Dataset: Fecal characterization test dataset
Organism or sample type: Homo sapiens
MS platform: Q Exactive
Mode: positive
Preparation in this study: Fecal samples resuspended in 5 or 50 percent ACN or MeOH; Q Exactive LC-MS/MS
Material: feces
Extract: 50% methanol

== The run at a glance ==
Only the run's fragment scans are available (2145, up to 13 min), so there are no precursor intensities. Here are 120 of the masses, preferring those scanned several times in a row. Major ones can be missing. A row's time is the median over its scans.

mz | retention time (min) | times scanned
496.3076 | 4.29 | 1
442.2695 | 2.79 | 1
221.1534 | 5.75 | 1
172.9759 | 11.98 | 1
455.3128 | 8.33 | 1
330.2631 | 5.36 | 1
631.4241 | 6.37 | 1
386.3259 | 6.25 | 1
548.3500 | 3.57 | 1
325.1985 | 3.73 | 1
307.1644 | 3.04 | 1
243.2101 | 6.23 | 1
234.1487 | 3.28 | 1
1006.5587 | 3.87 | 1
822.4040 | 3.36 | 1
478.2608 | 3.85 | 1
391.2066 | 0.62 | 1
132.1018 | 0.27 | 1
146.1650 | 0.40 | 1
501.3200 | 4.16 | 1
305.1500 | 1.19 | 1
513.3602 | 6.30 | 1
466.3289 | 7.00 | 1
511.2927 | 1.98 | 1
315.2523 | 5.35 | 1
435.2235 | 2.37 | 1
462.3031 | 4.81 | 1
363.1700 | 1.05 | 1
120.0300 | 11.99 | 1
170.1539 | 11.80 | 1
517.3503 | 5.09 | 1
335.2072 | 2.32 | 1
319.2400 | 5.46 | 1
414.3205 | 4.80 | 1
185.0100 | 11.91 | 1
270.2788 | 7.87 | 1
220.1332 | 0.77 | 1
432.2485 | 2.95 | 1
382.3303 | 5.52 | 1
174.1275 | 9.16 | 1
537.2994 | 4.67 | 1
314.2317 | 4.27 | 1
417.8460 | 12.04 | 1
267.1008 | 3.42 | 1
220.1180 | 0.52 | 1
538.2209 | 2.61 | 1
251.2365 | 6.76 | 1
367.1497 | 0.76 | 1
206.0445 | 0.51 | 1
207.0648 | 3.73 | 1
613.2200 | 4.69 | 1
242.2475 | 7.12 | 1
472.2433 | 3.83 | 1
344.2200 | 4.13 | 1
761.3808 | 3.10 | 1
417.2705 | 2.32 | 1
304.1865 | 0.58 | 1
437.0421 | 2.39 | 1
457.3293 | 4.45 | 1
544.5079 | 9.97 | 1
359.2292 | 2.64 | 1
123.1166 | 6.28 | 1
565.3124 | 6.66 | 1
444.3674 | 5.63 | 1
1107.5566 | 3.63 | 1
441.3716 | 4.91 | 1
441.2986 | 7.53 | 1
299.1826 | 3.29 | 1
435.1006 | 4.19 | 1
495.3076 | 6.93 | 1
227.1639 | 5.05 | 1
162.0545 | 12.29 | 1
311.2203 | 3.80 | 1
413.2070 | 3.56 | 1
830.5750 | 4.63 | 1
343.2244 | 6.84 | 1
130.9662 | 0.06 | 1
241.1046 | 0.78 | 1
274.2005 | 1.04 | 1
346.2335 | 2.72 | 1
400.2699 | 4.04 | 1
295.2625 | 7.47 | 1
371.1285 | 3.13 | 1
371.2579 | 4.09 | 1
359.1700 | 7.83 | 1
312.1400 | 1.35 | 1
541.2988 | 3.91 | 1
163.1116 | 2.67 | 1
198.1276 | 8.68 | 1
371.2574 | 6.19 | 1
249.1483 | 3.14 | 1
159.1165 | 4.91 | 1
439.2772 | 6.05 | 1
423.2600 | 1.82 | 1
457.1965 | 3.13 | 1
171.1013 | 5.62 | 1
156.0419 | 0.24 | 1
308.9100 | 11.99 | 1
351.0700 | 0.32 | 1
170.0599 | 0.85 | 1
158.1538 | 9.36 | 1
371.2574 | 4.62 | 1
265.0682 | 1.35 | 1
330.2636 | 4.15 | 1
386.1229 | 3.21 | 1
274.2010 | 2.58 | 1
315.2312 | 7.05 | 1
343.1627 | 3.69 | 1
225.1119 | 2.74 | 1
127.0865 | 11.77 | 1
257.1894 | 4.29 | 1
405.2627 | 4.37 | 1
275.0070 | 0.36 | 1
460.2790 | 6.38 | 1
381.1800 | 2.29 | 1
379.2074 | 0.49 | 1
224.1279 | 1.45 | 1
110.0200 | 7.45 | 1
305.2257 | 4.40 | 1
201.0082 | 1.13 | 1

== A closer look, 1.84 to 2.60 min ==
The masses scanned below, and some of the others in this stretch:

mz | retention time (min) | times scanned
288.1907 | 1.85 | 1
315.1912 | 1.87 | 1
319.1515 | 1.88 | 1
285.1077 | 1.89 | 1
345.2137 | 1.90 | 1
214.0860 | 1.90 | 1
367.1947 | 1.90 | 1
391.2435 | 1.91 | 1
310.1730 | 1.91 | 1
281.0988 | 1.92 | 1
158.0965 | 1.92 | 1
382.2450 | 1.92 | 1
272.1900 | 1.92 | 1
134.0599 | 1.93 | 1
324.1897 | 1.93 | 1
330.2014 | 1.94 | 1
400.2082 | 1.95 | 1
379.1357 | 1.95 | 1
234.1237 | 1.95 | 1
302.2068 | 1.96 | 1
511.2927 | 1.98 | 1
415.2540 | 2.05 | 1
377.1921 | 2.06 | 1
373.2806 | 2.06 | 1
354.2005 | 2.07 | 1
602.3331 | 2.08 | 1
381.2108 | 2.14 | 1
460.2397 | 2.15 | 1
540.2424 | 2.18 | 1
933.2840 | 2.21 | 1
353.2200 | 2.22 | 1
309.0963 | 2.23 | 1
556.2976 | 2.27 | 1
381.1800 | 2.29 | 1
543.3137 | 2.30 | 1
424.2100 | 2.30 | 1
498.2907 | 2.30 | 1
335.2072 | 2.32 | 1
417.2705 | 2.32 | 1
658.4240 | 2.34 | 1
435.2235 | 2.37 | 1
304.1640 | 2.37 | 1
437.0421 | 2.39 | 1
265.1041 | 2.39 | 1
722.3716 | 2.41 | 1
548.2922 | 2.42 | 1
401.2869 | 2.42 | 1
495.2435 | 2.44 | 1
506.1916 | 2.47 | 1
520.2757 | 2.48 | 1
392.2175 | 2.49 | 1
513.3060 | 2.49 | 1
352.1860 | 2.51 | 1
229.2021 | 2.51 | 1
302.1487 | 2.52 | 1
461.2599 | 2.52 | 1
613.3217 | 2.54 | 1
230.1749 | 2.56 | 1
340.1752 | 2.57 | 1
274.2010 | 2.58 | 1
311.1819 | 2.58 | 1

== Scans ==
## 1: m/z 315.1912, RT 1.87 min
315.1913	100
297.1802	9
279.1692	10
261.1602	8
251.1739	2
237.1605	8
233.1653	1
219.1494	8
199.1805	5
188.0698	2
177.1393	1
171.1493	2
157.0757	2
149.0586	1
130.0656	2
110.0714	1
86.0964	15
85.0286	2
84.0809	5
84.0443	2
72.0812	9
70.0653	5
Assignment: The ion is C15H27N2O5+.
Peak formulas, by exact mass:
315.1913 = precursor
297.1802 = C15H25N2O4+
279.1692 = C15H23N2O3+
261.1602 = C15H21N2O2+
237.1605 = C13H21N2O2+
233.1653 = C14H21N2O+
219.1494 = C13H19N2O+
199.1805 = C11H23N2O+
177.1393 = C11H17N2+
171.1493 = C9H19N2O+
157.0757 = C10H9N2+
130.0656 = C9H8N+
86.0964 = C5H12N+
85.0286 = C4H5O2+
84.0809 = C5H10N+
84.0443 = C4H6NO+
72.0812 = C4H10N+
70.0653 = C4H8N+

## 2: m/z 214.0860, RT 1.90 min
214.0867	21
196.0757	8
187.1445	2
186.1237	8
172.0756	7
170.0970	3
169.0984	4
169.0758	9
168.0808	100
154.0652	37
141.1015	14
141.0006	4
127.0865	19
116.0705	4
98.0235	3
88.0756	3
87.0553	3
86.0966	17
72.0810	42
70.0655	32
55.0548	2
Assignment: The ion is C13H12NO2+.
Ranked candidates for C13H11NO2 [M+H]+:
balazipone, CC(=O)C(=Cc1cccc(C#N)c1)C(C)=O, p=35%
5-(1H-indol-3-yl)penta-2,4-dienoic acid, O=C(O)C=CC=Cc1c[nH]c2ccccc12, p=6%
not listed, p=59%
Peak formulas, by exact mass:
214.0867 = precursor
196.0757 = C13H10NO+
172.0756 = C11H10NO+
168.0808 = C12H10N+
154.0652 = C11H8N+

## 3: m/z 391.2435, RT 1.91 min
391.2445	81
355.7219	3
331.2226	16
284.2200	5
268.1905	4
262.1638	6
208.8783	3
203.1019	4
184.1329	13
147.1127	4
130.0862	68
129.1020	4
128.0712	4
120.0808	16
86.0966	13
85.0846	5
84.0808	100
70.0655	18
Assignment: C18H35N2O7+; most likely C18H34N2O7 as [M+H]+. No structure assigned. Likely class: Carboxylic acids and derivatives.
Peak formulas, by exact mass:
391.2445 = precursor
331.2226 = C16H31N2O5+
262.1638 = C12H24NO5+
184.1329 = C10H18NO2+
130.0862 = C6H12NO2+
120.0808 = C8H10N+
86.0966 = C5H12N+
84.0808 = C5H10N+
70.0655 = C4H8N+

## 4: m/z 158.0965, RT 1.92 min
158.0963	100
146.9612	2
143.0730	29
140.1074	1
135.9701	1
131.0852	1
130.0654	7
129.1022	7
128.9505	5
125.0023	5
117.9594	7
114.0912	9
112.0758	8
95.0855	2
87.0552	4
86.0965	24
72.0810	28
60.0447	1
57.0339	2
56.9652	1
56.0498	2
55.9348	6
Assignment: Ion formula probably C11H12N+.

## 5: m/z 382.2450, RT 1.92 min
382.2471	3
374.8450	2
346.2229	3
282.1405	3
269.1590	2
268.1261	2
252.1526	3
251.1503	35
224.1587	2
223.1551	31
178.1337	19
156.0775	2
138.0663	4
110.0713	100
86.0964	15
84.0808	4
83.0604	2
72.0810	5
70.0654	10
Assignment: C18H32N5O4+; most likely C18H31N5O4 as [M+H]+. No structure assigned. Likely class: Polypeptides.
Ranked candidates for C18H31N5O4 [M+H]+:
CC(C)CC(N)C(=O)NC(Cc1cnc[nH]1)C(=O)NC(CC(C)C)C(=O)O, p=15%
CCC(C)C(NC(=O)C(Cc1cnc[nH]1)NC(=O)C(N)CC(C)C)C(=O)O, p=9%
CCC(C)C(N)C(=O)NC(Cc1cnc[nH]1)C(=O)NC(CC(C)C)C(=O)O, p=5%
CCC(C)C(N)C(=O)NC(Cc1cnc[nH]1)C(=O)NC(C(=O)O)C(C)CC, p=4%
not listed, p=67%
Peak formulas, by exact mass:
382.2471 = precursor
251.1503 = C12H19N4O2+
223.1551 = C11H19N4O+
178.1337 = C10H16N3+
138.0663 = C6H8N3O+
110.0713 = C5H8N3+
86.0964 = C5H12N+
84.0808 = C5H10N+
72.0810 = C4H10N+
70.0654 = C4H8N+

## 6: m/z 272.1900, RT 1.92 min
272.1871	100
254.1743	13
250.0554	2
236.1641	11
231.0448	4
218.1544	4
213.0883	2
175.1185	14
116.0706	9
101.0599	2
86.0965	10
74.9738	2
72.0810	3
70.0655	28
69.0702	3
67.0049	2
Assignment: Small ions: 86.0965 C5H12N+, 72.0810 C4H10N+, 70.0655 C4H8N+, 69.0702 C5H9+.

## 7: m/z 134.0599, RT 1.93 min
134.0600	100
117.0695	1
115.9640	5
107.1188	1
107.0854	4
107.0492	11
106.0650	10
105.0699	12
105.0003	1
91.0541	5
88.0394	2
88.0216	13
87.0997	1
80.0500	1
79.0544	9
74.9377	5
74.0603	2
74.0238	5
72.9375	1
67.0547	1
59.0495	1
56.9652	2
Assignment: Ion formula probably C8H8NO+.

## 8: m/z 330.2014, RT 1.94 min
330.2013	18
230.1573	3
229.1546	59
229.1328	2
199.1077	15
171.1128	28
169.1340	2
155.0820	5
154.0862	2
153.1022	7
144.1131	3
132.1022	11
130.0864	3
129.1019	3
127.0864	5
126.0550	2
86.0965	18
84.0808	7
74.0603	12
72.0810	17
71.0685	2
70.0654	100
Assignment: C15H28N3O5+; most likely C15H27N3O5 as [M+H]+. No structure assigned. Likely class: Carboxylic acids and derivatives.
Ranked candidates for C15H27N3O5 [M+H]+:
Thr-Pro-Ile, CCC(C)C(NC(=O)C1CCCN1C(=O)C(N)C(C)O)C(=O)O, p=27%
Thr-Pro-Leu, CC(C)CC(NC(=O)C1CCCN1C(=O)C(N)C(C)O)C(=O)O, p=15%
not listed, p=58%
Peak formulas, by exact mass:
330.2013 = precursor
229.1546 = C11H21N2O3+
199.1077 = C9H15N2O3+
171.1128 = C8H15N2O2+
155.0820 = C7H11N2O2+
153.1022 = C8H13N2O+
132.1022 = C6H14NO2+
127.0864 = C6H11N2O+
86.0965 = C5H12N+
84.0808 = C5H10N+
74.0603 = C3H8NO+
72.0810 = C4H10N+
70.0654 = C4H8N+

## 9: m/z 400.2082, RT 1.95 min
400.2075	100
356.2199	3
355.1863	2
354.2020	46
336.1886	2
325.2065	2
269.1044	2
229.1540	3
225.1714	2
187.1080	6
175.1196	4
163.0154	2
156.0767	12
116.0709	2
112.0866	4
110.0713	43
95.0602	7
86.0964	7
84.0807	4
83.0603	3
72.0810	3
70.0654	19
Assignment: Ion formula probably C18H30N3O7+. A better scan would help confirm this.
Ranked candidates for C18H29N3O7 [M+H]+:
O=C(CCCCCCCC(=O)OCC(O)CO)NC(Cc1cnc[nH]1)C(=O)O (in silico), p=8%
CCC(CO)(CO)COC(=O)CCCCC(=O)NC(Cc1cnc[nH]1)C(=O)O (in silico), p=3%
not listed, p=89%
Peak formulas, by exact mass:
400.2075 = precursor
355.1863 = C17H27N2O6+
354.2020 = C17H28N3O5+
229.1540 = C11H21N2O3+
187.1080 = C8H15N2O3+
156.0767 = C6H10N3O2+
116.0709 = C5H10NO2+
112.0866 = C5H10N3+
110.0713 = C5H8N3+
95.0602 = C5H7N2+
86.0964 = C5H12N+
84.0807 = C5H10N+
83.0603 = C4H7N2+
72.0810 = C4H10N+
70.0654 = C4H8N+

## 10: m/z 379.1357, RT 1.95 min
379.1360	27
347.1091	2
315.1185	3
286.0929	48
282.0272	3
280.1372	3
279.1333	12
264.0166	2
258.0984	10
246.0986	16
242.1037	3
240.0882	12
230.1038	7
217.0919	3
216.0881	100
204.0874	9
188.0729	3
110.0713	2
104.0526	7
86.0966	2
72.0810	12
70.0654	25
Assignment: C15H19N6O6+; most likely C15H18N6O6 as [M+H]+. No structure assigned.
Ranked candidates for C15H18N6O6 [M+H]+:
COC(=O)NC(C(=O)O)C(O)Cc1c(C)nc2n(C)c3nc[nH]c3c(=O)n12 (in silico), p=22%
not listed, p=78%
Peak formulas, by exact mass:
379.1360 = precursor
286.0929 = C13H12N5O3+
258.0984 = C12H12N5O2+
246.0986 = C11H12N5O2+
240.0882 = C12H10N5O+
230.1038 = C11H12N5O+
216.0881 = C10H10N5O+
72.0810 = C4H10N+
70.0654 = C4H8N+

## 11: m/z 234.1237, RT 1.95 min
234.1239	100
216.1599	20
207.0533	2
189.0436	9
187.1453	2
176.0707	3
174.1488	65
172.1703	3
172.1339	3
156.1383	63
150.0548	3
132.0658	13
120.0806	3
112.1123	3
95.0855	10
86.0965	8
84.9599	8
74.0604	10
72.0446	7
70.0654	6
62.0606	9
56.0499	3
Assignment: Ion formula probably C12H16N3O2+. A better scan would help confirm this. Some main peaks are unassigned, so the spectrum may be mixed.

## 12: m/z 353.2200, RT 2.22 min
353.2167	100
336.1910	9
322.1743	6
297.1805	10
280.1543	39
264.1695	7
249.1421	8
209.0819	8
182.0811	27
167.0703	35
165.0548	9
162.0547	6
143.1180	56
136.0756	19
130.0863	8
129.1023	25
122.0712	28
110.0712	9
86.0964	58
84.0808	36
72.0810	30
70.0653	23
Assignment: Small ions: 143.1180 C7H15N2O+, 136.0756 C8H10NO+, 130.0863 C6H12NO2+, 129.1023 C6H13N2O+, 122.0712 C6H8N3+, 110.0712 C5H8N3+, 86.0964 C5H12N+, 84.0808 C5H10N+, 72.0810 C4H10N+, 70.0653 C4H8N+.

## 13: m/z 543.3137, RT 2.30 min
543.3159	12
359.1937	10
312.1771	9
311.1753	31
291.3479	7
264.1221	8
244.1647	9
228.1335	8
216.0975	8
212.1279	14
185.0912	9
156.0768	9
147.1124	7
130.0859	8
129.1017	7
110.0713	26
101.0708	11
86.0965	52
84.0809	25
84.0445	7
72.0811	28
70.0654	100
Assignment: Small ions: 156.0768 C6H10N3O2+, 147.1124 C6H15N2O2+, 130.0859 C6H12NO2+, 110.0713 C5H8N3+, 101.0708 C4H9N2O+, 86.0965 C5H12N+, 84.0809 C5H10N+, 84.0445 C4H6NO+, 72.0811 C4H10N+, 70.0654 C4H8N+.

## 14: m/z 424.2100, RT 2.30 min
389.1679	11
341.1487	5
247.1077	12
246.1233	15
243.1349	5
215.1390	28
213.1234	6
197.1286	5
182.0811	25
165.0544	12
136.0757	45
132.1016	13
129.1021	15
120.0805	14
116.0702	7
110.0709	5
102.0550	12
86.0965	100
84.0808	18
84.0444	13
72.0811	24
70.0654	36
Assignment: Small ions: 136.0757 C8H10NO+, 132.1016 C6H14NO2+, 129.1021 C6H13N2O+, 120.0805 C8H10N+, 116.0702 C5H10NO2+, 110.0709 C5H8N3+, 102.0550 C4H8NO2+, 86.0965 C5H12N+, 84.0808 C5H10N+, 84.0444 C4H6NO+, 72.0811 C4H10N+, 70.0654 C4H8N+.

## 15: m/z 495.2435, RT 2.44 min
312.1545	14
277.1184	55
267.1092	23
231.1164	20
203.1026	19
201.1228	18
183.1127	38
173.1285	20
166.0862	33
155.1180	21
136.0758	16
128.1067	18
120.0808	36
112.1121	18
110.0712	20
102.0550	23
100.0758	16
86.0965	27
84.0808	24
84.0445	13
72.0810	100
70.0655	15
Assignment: C23H35N4O8+; most likely C23H34N4O8 as [M+H]+. No structure assigned.
Ranked candidates for C23H34N4O8 [M+H]+:
CC(C)C(N)C(=O)NC(C(=O)NC(CCC(=O)O)C(=O)NC(Cc1ccccc1)C(=O)O)C(C)O (in silico), p=19%
not listed, p=81%
Peak formulas, by exact mass:
312.1545 = C14H22N3O5+
277.1184 = C14H17N2O4+
267.1092 = C11H15N4O4+
231.1164 = C18H15+
203.1026 = C8H15N2O4+
201.1228 = C9H17N2O3+
183.1127 = C9H15N2O2+
173.1285 = C8H17N2O2+
166.0862 = C9H12NO2+
155.1180 = C8H15N2O+
136.0758 = C8H10NO+
128.1067 = C7H14NO+
120.0808 = C8H10N+
112.1121 = C7H14N+
110.0712 = C5H8N3+
102.0550 = C4H8NO2+
100.0758 = C5H10NO+
86.0965 = C5H12N+
84.0808 = C5H10N+
84.0445 = C4H6NO+
72.0810 = C4H10N+
70.0655 = C4H8N+

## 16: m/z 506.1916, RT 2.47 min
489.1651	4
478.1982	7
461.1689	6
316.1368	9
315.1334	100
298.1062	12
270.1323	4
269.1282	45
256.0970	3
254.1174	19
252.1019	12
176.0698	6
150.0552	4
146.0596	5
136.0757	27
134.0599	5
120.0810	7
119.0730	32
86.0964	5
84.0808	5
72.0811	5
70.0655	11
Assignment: C27H28N3O7+; most likely C27H27N3O7 as [M+H]+. No structure assigned. Likely class: Carboxylic acids and derivatives.
Ranked candidates for C27H27N3O7 [M+H]+:
NC1Cc2ccc(O)c(c2)Oc2ccc(cc2)CC(C(=O)O)NC(=O)C(Cc2ccc(O)cc2)NC1=O (in silico), p=14%
NC1Cc2ccc(cc2)Oc2cc(ccc2O)CC(C(=O)O)N=C(O)C(Cc2ccc(O)cc2)N=C1O (in silico), p=3%
not listed, p=83%
Peak formulas, by exact mass:
478.1982 = C26H28N3O6+
461.1689 = C26H25N2O6+
315.1334 = C17H19N2O4+
298.1062 = C17H16NO4+
269.1282 = C16H17N2O2+
254.1174 = C16H16NO2+
252.1019 = C16H14NO2+
176.0698 = C10H10NO2+
146.0596 = C9H8NO+
136.0757 = C8H10NO+
134.0599 = C8H8NO+
120.0810 = C8H10N+
119.0730 = C8H9N+•
86.0964 = C5H12N+
84.0808 = C5H10N+
72.0811 = C4H10N+
70.0655 = C4H8N+

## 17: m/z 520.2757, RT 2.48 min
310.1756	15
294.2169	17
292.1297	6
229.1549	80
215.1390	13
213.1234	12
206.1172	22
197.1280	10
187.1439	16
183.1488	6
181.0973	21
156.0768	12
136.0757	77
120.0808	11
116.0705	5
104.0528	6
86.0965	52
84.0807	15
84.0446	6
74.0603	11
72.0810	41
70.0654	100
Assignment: C25H38N5O7+; most likely C25H37N5O7 as [M+H]+. No structure assigned.
Peak formulas, by exact mass:
310.1756 = C15H24N3O4+
294.2169 = C16H28N3O2+
292.1297 = C14H18N3O4+
229.1549 = C11H21N2O3+
215.1390 = C10H19N2O3+
213.1234 = C10H17N2O3+
206.1172 = C12H16NO2+
197.1280 = C10H17N2O2+
187.1439 = C9H19N2O2+
183.1488 = C10H19N2O+
181.0973 = C9H13N2O2+
156.0768 = C6H10N3O2+
136.0757 = C8H10NO+
120.0808 = C8H10N+
116.0705 = C5H10NO2+
86.0965 = C5H12N+
84.0807 = C5H10N+
84.0446 = C4H6NO+
74.0603 = C3H8NO+
72.0810 = C4H10N+
70.0654 = C4H8N+

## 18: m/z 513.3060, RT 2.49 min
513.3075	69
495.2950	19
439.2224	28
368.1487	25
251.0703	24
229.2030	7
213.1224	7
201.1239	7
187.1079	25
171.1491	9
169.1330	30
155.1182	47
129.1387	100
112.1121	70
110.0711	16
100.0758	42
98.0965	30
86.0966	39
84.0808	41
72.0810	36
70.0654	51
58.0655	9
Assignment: The ion is C28H41N4O5+. Another ion of the same compound would help confirm this.
Peak formulas, by exact mass:
513.3075 = precursor
495.2950 = C28H39N4O4+
439.2224 = C25H31N2O5+
368.1487 = C21H22NO5+
251.0703 = C16H11O3+
229.2030 = C11H25N4O+
213.1224 = C10H17N2O3+
201.1239 = C9H17N2O3+
187.1079 = C8H15N2O3+
171.1491 = C9H19N2O+
169.1330 = C9H17N2O+
155.1182 = C8H15N2O+
129.1387 = C7H17N2+
112.1121 = C7H14N+
110.0711 = C5H8N3+
100.0758 = C5H10NO+
98.0965 = C6H12N+
86.0966 = C5H12N+
84.0808 = C5H10N+
72.0810 = C4H10N+
70.0654 = C4H8N+
58.0655 = C3H8N+

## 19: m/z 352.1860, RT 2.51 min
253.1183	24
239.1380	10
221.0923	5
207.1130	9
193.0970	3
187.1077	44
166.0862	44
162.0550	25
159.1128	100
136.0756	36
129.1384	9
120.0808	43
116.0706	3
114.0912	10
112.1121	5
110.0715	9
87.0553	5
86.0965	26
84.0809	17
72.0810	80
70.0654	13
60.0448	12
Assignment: Tentatively Val-Ser-Phe, CC(C)C(N)C(=O)NC(CO)C(=O)NC(Cc1ccccc1)C(=O)O or a related isomer (C17H25N3O5, [M+H]+). Likely class: Polypeptides.
Peak formulas, by exact mass:
253.1183 = C12H17N2O4+
239.1380 = C12H19N2O3+
221.0923 = C11H13N2O3+
207.1130 = C11H15N2O2+
187.1077 = C8H15N2O3+
166.0862 = C9H12NO2+
162.0550 = C9H8NO2+
159.1128 = C7H15N2O2+
136.0756 = C8H10NO+
129.1384 = C7H17N2+
120.0808 = C8H10N+
114.0912 = C6H12NO+
112.1121 = C7H14N+
110.0715 = C5H8N3+
87.0553 = C3H7N2O+
86.0965 = C5H12N+
84.0809 = C5H10N+
72.0810 = C4H10N+
70.0654 = C4H8N+
60.0448 = C2H6NO+

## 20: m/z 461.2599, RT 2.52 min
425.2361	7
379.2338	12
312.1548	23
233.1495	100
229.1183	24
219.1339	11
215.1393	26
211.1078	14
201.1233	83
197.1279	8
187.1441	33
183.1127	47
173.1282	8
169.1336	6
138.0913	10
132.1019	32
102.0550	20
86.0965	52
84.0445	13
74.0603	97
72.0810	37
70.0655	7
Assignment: C20H37N4O8+; most likely C20H36N4O8 as [M+H]+. No structure assigned.
Ranked candidates for C20H36N4O8 [M+H]+:
CC(C)CC(NC(=O)C(NC(=O)C(NC(=O)C(N)CCC(=O)O)C(C)C)C(C)O)C(=O)O (in silico), p=8%
CCC(C)C(NC(=O)C(NC(=O)C(NC(=O)C(N)CCC(=O)O)C(C)C)C(C)O)C(=O)O (in silico), p=3%
not listed, p=89%
Peak formulas, by exact mass:
312.1548 = C14H22N3O5+
233.1495 = C10H21N2O4+
229.1183 = C10H17N2O4+
219.1339 = C9H19N2O4+
215.1393 = C10H19N2O3+
211.1078 = C10H15N2O3+
201.1233 = C9H17N2O3+
197.1279 = C10H17N2O2+
187.1441 = C9H19N2O2+
183.1127 = C9H15N2O2+
173.1282 = C8H17N2O2+
169.1336 = C9H17N2O+
138.0913 = C8H12NO+
132.1019 = C6H14NO2+
102.0550 = C4H8NO2+
86.0965 = C5H12N+
84.0445 = C4H6NO+
74.0603 = C3H8NO+
72.0810 = C4H10N+
70.0655 = C4H8N+

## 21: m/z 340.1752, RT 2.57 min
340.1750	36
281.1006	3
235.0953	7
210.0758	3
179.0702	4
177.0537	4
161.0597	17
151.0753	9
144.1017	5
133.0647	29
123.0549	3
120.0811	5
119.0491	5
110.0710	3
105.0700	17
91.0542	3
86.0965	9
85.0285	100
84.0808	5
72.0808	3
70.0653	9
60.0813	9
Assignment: The ion is C17H26NO6+. Likely class: Fatty Acyls.
Peak formulas, by exact mass:
340.1750 = precursor
179.0702 = C10H11O3+
177.0537 = C10H9O3+
161.0597 = C10H9O2+
151.0753 = C9H11O2+
144.1017 = C7H14NO2+
133.0647 = C9H9O+
120.0811 = C8H10N+
119.0491 = C8H7O+
105.0700 = C8H9+
86.0965 = C5H12N+
85.0285 = C4H5O2+
84.0808 = C5H10N+
70.0653 = C4H8N+
60.0813 = C3H10N+

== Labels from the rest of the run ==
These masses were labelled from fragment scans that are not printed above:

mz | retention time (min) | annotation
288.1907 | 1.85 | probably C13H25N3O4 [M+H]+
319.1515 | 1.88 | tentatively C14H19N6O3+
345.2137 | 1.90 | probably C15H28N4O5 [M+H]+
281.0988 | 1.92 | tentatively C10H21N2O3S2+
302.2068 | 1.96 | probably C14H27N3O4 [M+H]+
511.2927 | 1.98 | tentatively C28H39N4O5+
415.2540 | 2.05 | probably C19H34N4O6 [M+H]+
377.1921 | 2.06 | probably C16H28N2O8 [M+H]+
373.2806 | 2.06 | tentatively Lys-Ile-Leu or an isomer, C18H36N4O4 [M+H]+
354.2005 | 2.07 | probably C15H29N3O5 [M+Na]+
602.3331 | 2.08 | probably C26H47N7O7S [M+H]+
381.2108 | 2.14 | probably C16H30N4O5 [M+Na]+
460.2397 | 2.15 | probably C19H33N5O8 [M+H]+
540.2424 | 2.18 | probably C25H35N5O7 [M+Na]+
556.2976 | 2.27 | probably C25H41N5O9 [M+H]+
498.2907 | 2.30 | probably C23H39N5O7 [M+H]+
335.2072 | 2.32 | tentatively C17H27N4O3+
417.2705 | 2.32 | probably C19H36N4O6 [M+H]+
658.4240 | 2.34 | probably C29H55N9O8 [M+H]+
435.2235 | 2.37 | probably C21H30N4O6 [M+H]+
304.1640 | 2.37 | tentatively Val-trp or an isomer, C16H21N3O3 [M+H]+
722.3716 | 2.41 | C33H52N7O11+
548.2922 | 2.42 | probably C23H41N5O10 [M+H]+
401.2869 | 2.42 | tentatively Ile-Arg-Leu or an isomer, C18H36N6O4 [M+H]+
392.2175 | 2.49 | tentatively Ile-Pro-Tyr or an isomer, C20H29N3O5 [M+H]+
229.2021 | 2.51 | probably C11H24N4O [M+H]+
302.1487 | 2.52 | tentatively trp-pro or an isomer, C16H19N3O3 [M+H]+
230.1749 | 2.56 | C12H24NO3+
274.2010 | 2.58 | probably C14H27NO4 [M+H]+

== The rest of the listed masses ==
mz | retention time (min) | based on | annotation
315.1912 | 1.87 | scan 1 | C15H27N2O5+
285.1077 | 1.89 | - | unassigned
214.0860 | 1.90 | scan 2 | C13H12NO2+
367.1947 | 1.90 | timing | probably [M+Na]+ of the molecule that gives 345.2137 (C15H28N4O5)
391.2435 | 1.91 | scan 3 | probably C18H34N2O7 [M+H]+
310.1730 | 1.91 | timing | probably [M+Na]+ of the molecule that gives 288.1907 (C13H25N3O4)
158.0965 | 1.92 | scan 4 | tentatively C11H12N+
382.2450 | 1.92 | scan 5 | probably C18H31N5O4 [M+H]+
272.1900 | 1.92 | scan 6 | unassigned
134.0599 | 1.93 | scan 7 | tentatively C8H8NO+
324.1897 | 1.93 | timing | probably [M+Na]+ of the molecule that gives 302.2068 (C14H27N3O4)
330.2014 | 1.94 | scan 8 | probably C15H27N3O5 [M+H]+
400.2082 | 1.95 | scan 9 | tentatively C18H30N3O7+
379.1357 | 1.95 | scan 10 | probably C15H18N6O6 [M+H]+
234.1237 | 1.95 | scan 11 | tentatively C12H16N3O2+ (the spectrum may be mixed)
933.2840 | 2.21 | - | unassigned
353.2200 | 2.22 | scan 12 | unassigned
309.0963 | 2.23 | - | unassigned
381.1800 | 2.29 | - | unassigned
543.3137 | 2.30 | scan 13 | unassigned
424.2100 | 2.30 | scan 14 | unassigned
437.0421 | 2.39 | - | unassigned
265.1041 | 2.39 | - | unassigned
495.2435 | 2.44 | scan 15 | probably C23H34N4O8 [M+H]+
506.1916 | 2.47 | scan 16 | probably C27H27N3O7 [M+H]+
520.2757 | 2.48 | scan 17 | probably C25H37N5O7 [M+H]+
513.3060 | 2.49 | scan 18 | probably C28H41N4O5+
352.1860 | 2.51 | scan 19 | tentatively Val-Ser-Phe or an isomer, C17H25N3O5 [M+H]+
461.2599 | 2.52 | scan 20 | probably C20H36N4O8 [M+H]+
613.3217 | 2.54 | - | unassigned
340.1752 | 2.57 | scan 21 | C17H26NO6+
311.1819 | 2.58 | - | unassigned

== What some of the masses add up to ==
- At 1.85 min, 2 masses probably come from one molecule, C13H25N3O4: 288.1907 [M+H]+ and 310.1730 [M+Na]+.
- At 1.90 min, 2 masses probably come from one molecule, C15H28N4O5: 345.2137 [M+H]+ and 367.1947 [M+Na]+.
- At 1.96 min, 2 masses probably come from one molecule, C14H27N3O4: 302.2068 [M+H]+ and 324.1897 [M+Na]+.